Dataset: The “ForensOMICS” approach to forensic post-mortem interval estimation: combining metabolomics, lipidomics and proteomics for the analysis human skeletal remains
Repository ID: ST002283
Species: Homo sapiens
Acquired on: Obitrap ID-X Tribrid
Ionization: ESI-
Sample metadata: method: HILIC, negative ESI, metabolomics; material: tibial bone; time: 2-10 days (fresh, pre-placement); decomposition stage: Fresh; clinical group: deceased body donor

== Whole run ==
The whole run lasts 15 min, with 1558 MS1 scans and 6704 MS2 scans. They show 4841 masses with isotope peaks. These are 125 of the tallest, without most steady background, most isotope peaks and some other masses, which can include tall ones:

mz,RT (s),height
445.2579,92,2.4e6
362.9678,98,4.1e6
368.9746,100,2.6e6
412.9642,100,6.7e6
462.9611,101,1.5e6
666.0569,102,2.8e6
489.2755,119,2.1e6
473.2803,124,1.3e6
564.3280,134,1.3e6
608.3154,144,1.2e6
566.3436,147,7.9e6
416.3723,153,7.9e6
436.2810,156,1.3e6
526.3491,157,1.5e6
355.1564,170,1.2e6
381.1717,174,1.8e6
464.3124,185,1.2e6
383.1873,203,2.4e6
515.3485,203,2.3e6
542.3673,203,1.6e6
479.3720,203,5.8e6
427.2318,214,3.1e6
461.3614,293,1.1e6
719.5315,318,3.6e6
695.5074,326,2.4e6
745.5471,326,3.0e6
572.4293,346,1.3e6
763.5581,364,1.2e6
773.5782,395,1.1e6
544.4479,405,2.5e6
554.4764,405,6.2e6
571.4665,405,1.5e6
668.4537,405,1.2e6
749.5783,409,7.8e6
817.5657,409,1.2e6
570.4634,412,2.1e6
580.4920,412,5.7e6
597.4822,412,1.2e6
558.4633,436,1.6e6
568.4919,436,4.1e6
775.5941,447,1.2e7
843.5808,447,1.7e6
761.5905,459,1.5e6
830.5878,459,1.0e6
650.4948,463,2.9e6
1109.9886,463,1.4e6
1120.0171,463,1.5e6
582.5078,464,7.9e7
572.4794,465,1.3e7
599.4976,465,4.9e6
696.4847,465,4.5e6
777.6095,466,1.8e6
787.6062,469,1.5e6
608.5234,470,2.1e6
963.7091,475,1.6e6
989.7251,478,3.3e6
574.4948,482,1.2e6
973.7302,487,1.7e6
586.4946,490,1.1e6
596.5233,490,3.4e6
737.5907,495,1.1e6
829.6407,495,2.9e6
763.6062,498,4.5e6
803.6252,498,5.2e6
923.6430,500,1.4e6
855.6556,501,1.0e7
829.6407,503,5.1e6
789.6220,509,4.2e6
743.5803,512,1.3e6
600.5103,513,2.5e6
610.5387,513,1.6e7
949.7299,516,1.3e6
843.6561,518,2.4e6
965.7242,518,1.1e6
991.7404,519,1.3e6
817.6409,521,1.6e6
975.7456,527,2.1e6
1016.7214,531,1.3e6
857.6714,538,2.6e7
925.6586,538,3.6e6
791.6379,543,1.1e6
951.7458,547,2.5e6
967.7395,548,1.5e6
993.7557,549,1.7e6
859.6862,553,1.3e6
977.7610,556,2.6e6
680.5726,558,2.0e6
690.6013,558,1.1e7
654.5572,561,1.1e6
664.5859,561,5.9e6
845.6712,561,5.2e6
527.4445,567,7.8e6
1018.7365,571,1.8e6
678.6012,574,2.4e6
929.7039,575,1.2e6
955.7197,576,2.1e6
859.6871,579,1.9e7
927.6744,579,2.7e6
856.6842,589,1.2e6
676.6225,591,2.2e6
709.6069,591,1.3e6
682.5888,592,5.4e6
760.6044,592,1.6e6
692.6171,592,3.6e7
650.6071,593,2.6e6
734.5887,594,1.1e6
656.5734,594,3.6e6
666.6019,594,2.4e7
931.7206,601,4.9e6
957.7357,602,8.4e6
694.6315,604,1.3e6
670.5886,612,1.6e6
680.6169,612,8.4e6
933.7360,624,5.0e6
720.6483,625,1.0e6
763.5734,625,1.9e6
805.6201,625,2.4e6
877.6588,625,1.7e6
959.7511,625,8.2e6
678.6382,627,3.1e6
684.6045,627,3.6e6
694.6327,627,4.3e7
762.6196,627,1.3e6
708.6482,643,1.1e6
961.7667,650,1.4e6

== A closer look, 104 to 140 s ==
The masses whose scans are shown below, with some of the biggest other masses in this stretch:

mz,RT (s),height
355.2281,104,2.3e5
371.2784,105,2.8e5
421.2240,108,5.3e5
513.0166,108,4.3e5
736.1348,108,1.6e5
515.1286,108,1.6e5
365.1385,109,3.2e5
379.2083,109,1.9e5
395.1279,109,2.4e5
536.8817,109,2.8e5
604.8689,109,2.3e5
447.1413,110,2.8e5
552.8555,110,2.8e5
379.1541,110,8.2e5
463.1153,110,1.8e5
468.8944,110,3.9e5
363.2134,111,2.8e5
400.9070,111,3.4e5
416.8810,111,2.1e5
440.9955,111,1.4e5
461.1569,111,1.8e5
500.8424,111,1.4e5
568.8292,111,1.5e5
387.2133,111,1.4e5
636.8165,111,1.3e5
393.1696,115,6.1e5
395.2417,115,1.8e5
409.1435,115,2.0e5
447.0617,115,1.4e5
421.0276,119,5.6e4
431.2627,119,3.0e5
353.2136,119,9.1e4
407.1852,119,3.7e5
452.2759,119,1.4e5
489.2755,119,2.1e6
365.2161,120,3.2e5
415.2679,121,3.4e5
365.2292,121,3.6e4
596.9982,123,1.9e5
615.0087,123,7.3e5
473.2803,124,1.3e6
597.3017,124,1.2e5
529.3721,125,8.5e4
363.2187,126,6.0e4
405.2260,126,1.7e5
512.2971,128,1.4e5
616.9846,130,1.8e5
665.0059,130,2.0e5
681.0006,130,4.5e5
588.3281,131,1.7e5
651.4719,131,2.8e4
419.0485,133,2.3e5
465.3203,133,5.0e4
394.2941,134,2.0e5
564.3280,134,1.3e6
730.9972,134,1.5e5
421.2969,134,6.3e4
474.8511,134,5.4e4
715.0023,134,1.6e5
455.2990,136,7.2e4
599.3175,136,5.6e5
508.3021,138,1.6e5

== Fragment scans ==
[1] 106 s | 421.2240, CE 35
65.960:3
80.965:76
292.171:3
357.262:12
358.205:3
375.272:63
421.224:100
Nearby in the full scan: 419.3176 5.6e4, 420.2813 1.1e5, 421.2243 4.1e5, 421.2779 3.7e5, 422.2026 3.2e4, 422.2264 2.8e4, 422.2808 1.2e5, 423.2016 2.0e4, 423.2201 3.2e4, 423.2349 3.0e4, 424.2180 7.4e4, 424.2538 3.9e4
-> C20H37O7S-; most likely C20H38O7S as [M-H]-. No structure assigned.
Ranked candidates for C20H38O7S [M-H]-:
- Docusate, CCCCC(CC)COC(=O)CC(C(=O)OCC(CC)CCCC)S(=O)(=O)O 0.26
- 1,4-dioctoxy-1,4-dioxobutane-2-sulfonic acid, CCCCCCCCOC(=O)CC(C(=O)OCCCCCCCC)S(=O)(=O)O 0.10
- 2,3-bis(2-ethylhexyl)-2-sulfobutanedioic acid, CCCCC(CC)CC(C(=O)O)C(CC(CC)CCCC)(C(=O)O)S(=O)(=O)O 0.08
- none of these 0.56

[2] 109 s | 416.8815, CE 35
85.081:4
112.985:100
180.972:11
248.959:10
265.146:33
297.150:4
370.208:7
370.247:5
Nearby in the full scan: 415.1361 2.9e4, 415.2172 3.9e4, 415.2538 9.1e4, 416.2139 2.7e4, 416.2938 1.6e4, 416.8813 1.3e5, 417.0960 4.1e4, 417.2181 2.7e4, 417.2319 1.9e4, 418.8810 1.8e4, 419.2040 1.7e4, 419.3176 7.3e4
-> Probably not a sample metabolite as such: salt cluster ion, C6H6O12Na3K2-.

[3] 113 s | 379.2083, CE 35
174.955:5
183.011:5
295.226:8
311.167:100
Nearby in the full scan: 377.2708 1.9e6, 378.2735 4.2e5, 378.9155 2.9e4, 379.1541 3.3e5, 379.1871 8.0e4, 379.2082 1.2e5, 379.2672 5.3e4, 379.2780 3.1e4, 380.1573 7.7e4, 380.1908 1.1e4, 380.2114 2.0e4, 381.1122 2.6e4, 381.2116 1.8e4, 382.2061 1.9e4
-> Ranked ion formulas (unconfirmed): C18H36O4PS- 0.45. The spectrum may be mixed.

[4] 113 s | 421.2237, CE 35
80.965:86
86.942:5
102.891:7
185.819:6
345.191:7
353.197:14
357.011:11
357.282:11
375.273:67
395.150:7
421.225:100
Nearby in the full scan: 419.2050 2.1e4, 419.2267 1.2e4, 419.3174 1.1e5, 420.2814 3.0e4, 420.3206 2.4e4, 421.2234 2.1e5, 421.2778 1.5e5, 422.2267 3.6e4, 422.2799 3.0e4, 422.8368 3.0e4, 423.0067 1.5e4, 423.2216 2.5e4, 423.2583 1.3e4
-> [M-H]- of C20H38O7S; probably Docusate, CCCCC(CC)COC(=O)CC(C(=O)OCC(CC)CCCC)S(=O)(=O)O or a near isomer. A better scan would help confirm this.
Ranked candidates for C20H38O7S [M-H]-:
- Docusate, CCCCC(CC)COC(=O)CC(C(=O)OCC(CC)CCCC)S(=O)(=O)O 0.46
- 1,4-dioctoxy-1,4-dioxobutane-2-sulfonic acid, CCCCCCCCOC(=O)CC(C(=O)OCCCCCCCC)S(=O)(=O)O 0.09
- CC(COC(=O)CC(C(=O)OCC(C)CC(C)(C)C)S(=O)(=O)O)CC(C)(C)C 0.06
- 1,4-di(octan-3-yloxy)-1,4-dioxobutane-2-sulfonic acid, CCCCCC(CC)OC(=O)CC(C(=O)OC(CC)CCCCC)S(=O)(=O)O 0.04
- 2,3-bis(2-ethylhexyl)-2-sulfobutanedioic acid, CCCCC(CC)CC(C(=O)O)C(CC(CC)CCCC)(C(=O)O)S(=O)(=O)O 0.03
- none of these 0.32

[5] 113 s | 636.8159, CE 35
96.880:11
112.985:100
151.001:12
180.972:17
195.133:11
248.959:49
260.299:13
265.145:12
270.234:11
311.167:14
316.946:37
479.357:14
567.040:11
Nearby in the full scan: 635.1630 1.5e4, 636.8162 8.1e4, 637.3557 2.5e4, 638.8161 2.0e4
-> Reads as inorganic or metal-containing ion.

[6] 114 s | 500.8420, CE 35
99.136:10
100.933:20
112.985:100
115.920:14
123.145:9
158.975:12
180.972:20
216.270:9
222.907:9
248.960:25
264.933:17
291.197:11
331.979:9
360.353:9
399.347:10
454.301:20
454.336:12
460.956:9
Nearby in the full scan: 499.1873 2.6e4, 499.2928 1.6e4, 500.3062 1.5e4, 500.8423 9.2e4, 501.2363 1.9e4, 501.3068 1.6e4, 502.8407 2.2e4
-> Reads as inorganic or metal-containing ion.

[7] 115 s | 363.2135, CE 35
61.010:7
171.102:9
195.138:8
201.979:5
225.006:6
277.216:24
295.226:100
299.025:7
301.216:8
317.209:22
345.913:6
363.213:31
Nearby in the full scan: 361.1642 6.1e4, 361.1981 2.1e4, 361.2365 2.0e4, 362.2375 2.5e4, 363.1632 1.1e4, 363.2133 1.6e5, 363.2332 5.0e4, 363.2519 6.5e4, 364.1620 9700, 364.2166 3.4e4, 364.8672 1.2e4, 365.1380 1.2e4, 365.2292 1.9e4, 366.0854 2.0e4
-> Neutral losses: CH2O2 to 317.209.

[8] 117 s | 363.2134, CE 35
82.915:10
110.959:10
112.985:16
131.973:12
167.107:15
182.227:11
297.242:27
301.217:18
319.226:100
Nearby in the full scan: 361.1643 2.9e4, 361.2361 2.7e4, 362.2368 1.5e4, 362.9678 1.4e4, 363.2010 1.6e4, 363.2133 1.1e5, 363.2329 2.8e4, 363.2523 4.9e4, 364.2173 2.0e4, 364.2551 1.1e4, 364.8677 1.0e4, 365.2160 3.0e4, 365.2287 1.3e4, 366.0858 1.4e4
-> Ranked ion formulas (unconfirmed): C17H35N2O2S2- 0.12.

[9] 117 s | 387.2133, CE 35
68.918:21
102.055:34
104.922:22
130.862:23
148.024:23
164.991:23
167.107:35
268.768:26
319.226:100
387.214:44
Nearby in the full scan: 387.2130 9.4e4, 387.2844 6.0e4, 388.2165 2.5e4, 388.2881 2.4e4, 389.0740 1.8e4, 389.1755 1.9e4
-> Best ion formula, uncertain: C23H31O5-. A better scan would help confirm this.

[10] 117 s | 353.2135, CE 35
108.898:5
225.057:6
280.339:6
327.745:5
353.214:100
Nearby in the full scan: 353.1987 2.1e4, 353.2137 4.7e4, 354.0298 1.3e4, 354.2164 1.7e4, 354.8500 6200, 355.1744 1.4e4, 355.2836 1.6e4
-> Best ion formula, uncertain: C20H33O3S-. A better scan would help confirm this.

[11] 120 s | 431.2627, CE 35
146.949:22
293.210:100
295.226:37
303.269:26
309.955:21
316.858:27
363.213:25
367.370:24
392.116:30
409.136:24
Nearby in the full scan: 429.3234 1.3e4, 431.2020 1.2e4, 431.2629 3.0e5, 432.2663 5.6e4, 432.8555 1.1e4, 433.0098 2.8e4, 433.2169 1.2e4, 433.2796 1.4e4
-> Ranked ion formulas (unconfirmed): C22H39O8- 0.52. The first would be C22H40O8 as [M-H]-.

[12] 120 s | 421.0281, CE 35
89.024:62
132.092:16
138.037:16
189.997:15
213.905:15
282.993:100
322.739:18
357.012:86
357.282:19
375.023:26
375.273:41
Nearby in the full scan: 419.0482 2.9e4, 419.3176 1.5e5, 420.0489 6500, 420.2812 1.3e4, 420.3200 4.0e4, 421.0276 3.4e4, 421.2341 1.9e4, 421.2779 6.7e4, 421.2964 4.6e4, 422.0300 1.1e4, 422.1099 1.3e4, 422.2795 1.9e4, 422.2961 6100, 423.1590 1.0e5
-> Neutral losses: CH2O2 + H2O to 357.012. The spectrum may be mixed.

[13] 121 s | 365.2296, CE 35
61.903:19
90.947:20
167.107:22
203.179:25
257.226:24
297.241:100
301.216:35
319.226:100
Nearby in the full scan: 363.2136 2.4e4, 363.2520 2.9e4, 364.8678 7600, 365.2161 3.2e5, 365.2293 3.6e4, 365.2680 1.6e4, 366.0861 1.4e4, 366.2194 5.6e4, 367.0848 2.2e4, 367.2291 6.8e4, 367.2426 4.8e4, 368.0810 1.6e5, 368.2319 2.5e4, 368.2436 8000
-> Ranked ion formulas (unconfirmed): C21H33O5- 0.51. The spectrum may be mixed.

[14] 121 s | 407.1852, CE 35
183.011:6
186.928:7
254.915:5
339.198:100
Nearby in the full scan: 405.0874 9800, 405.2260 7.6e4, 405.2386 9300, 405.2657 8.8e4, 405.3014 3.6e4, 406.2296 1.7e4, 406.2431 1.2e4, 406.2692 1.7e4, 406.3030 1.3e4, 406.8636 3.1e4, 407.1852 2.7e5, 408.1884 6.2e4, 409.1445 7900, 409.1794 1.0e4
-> Ranked ion formulas (unconfirmed): C22H28FO6- 0.11.

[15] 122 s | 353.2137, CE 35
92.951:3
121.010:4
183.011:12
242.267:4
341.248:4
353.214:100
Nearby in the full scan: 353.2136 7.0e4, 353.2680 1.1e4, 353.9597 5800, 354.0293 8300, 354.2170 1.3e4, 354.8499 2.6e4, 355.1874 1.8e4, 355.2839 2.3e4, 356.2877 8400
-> Best ion formula, uncertain: C20H33O3S-. A better scan would help confirm this.
Ranked candidates for C20H34O3S [M-H]-:
- 4-dodecan-4-yl-2,5-dimethylbenzenesulfonic acid, CCCCCCCCC(CCC)c1cc(C)c(S(=O)(=O)O)cc1C 0.05
- 5-dodecan-5-yl-2,4-dimethylbenzenesulfonic acid, CCCCCCCC(CCCC)c1cc(S(=O)(=O)O)c(C)cc1C 0.04
- 4-tetradecylbenzenesulfonic acid, CCCCCCCCCCCCCCc1ccc(S(=O)(=O)O)cc1 0.03
- none of these 0.88

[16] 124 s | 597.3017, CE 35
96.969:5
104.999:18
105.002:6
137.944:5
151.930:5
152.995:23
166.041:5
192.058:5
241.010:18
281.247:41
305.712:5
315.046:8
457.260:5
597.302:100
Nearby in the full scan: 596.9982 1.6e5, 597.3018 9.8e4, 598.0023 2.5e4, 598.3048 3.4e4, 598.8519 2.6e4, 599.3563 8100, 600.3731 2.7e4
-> Assigned product ions: 281.247 C18H33O2-, 241.010 C6H10O8P-, 152.995 C3H6O5P-. C27H50O12P-; most likely C27H51O12P as [M-H]-. No structure assigned. The spectrum may be mixed.

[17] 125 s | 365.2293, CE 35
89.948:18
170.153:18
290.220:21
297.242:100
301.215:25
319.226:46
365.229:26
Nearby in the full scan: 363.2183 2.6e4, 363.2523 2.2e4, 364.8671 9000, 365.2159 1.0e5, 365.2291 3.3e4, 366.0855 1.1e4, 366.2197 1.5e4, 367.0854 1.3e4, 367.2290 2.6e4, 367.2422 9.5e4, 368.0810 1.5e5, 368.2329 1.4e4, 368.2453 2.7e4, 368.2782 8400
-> Unknown. The spectrum may be mixed.

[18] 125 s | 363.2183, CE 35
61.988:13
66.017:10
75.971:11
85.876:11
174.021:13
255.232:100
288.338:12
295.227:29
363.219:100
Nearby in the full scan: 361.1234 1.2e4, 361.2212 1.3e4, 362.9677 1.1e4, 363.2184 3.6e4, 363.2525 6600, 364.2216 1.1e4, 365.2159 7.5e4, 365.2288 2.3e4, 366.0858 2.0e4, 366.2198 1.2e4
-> Best ion formula, uncertain: C18H35O5S-. A better scan would help confirm this.

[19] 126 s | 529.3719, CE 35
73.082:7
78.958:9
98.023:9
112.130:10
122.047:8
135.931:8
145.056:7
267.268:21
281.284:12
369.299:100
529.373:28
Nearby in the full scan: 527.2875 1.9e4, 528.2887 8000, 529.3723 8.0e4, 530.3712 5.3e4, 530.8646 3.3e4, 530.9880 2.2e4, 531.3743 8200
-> C29H53O8-; most likely C29H54O8 as [M-H]-. No structure assigned. A better scan would help confirm this.

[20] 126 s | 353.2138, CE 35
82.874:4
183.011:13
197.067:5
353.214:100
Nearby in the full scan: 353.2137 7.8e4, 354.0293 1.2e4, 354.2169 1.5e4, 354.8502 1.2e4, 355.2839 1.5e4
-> Best ion formula, uncertain: C20H33O3S-. A better scan would help confirm this.
Ranked candidates for C20H34O3S [M-H]-:
- 4-dodecan-4-yl-2,5-dimethylbenzenesulfonic acid, CCCCCCCCC(CCC)c1cc(C)c(S(=O)(=O)O)cc1C 0.05
- 5-dodecan-5-yl-2,4-dimethylbenzenesulfonic acid, CCCCCCCC(CCCC)c1cc(S(=O)(=O)O)c(C)cc1C 0.04
- 4-tetradecylbenzenesulfonic acid, CCCCCCCCCCCCCCc1ccc(S(=O)(=O)O)cc1 0.03
- none of these 0.88

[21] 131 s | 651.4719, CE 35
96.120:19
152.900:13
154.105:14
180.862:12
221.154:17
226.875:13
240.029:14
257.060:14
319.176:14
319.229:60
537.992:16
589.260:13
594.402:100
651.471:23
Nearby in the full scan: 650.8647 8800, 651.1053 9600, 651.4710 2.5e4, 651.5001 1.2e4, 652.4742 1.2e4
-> Tentatively the lipid SM 27:0;O2 (C32H67N2O6P, [M+HCOO]-). A better scan would help confirm this. The spectrum may be mixed.

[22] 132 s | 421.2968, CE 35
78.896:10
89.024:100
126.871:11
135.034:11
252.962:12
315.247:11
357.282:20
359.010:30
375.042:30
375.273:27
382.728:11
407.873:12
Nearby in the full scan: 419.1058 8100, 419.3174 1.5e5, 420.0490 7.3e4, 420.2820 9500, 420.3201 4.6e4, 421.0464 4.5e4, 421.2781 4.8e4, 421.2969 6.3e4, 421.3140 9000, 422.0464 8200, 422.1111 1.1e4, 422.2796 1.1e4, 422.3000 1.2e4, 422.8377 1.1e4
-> No confident match or formula. The spectrum may be mixed.

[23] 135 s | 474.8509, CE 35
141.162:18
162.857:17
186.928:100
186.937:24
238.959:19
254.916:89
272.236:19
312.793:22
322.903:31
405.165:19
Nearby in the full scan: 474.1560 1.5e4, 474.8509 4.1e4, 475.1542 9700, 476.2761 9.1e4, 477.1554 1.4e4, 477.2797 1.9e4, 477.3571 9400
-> Reads as inorganic or metal-containing ion.

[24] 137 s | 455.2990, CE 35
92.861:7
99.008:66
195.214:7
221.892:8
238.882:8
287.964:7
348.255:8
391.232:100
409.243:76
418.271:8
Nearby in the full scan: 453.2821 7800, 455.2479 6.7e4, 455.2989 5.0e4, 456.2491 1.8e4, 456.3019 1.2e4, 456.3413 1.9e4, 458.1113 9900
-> No confident match or formula. The spectrum may be mixed.

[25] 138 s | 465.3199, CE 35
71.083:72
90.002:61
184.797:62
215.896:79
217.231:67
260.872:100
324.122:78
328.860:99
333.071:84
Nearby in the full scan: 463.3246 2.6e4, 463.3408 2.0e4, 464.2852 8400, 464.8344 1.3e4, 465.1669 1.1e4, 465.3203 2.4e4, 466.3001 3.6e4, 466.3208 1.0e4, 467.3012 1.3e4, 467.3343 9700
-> Best ion formula, uncertain: C25H46NaO6-. This ion alone may not settle the call. Much of the strong signal is not assigned to this ion. The spectrum may be mixed.

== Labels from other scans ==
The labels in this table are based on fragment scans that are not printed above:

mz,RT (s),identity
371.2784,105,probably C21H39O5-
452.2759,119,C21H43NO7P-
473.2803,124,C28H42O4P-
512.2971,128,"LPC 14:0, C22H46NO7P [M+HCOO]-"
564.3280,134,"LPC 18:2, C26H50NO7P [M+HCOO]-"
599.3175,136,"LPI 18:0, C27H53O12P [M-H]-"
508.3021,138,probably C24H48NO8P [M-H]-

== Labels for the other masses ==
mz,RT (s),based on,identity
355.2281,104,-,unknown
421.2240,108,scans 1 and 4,"likely Docusate or an isomer, C20H38O7S [M-H]-, usually a lab contaminant"
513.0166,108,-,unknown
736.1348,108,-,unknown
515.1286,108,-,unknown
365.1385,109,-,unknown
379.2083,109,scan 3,unknown
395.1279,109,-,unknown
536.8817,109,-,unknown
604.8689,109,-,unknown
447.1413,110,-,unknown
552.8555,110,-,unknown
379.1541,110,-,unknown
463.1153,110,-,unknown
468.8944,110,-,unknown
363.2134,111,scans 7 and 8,unknown
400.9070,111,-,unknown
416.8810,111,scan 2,probably a salt cluster ion
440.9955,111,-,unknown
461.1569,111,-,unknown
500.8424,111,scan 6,probably an inorganic or metal-containing ion
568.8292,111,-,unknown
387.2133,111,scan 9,tentatively C23H31O5-
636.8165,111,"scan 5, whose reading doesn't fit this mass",unknown
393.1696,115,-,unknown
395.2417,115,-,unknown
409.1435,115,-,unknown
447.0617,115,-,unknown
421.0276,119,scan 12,unknown
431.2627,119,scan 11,unknown
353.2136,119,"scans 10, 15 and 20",tentatively C20H33O3S-
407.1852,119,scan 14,unknown
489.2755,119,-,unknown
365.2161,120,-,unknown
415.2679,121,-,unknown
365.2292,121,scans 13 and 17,unknown
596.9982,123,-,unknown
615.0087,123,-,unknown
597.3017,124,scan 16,probably C27H51O12P [M-H]- (the spectrum may be mixed)
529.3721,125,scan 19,probably C29H54O8 [M-H]-
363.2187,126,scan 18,tentatively C18H35O5S-
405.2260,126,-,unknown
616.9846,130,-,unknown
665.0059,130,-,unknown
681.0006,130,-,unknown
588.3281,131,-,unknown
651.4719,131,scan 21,"tentatively SM 27:0;O2, C32H67N2O6P [M+HCOO]- (the spectrum may be mixed)"
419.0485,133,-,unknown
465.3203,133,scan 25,tentatively C25H46NaO6- (the spectrum may be mixed)
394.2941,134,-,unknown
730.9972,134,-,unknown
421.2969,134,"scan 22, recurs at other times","unknown (perhaps background, or a peak's tail)"
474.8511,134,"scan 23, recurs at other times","probably an inorganic or metal-containing ion (perhaps background, or a peak's tail)"
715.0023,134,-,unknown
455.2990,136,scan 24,unknown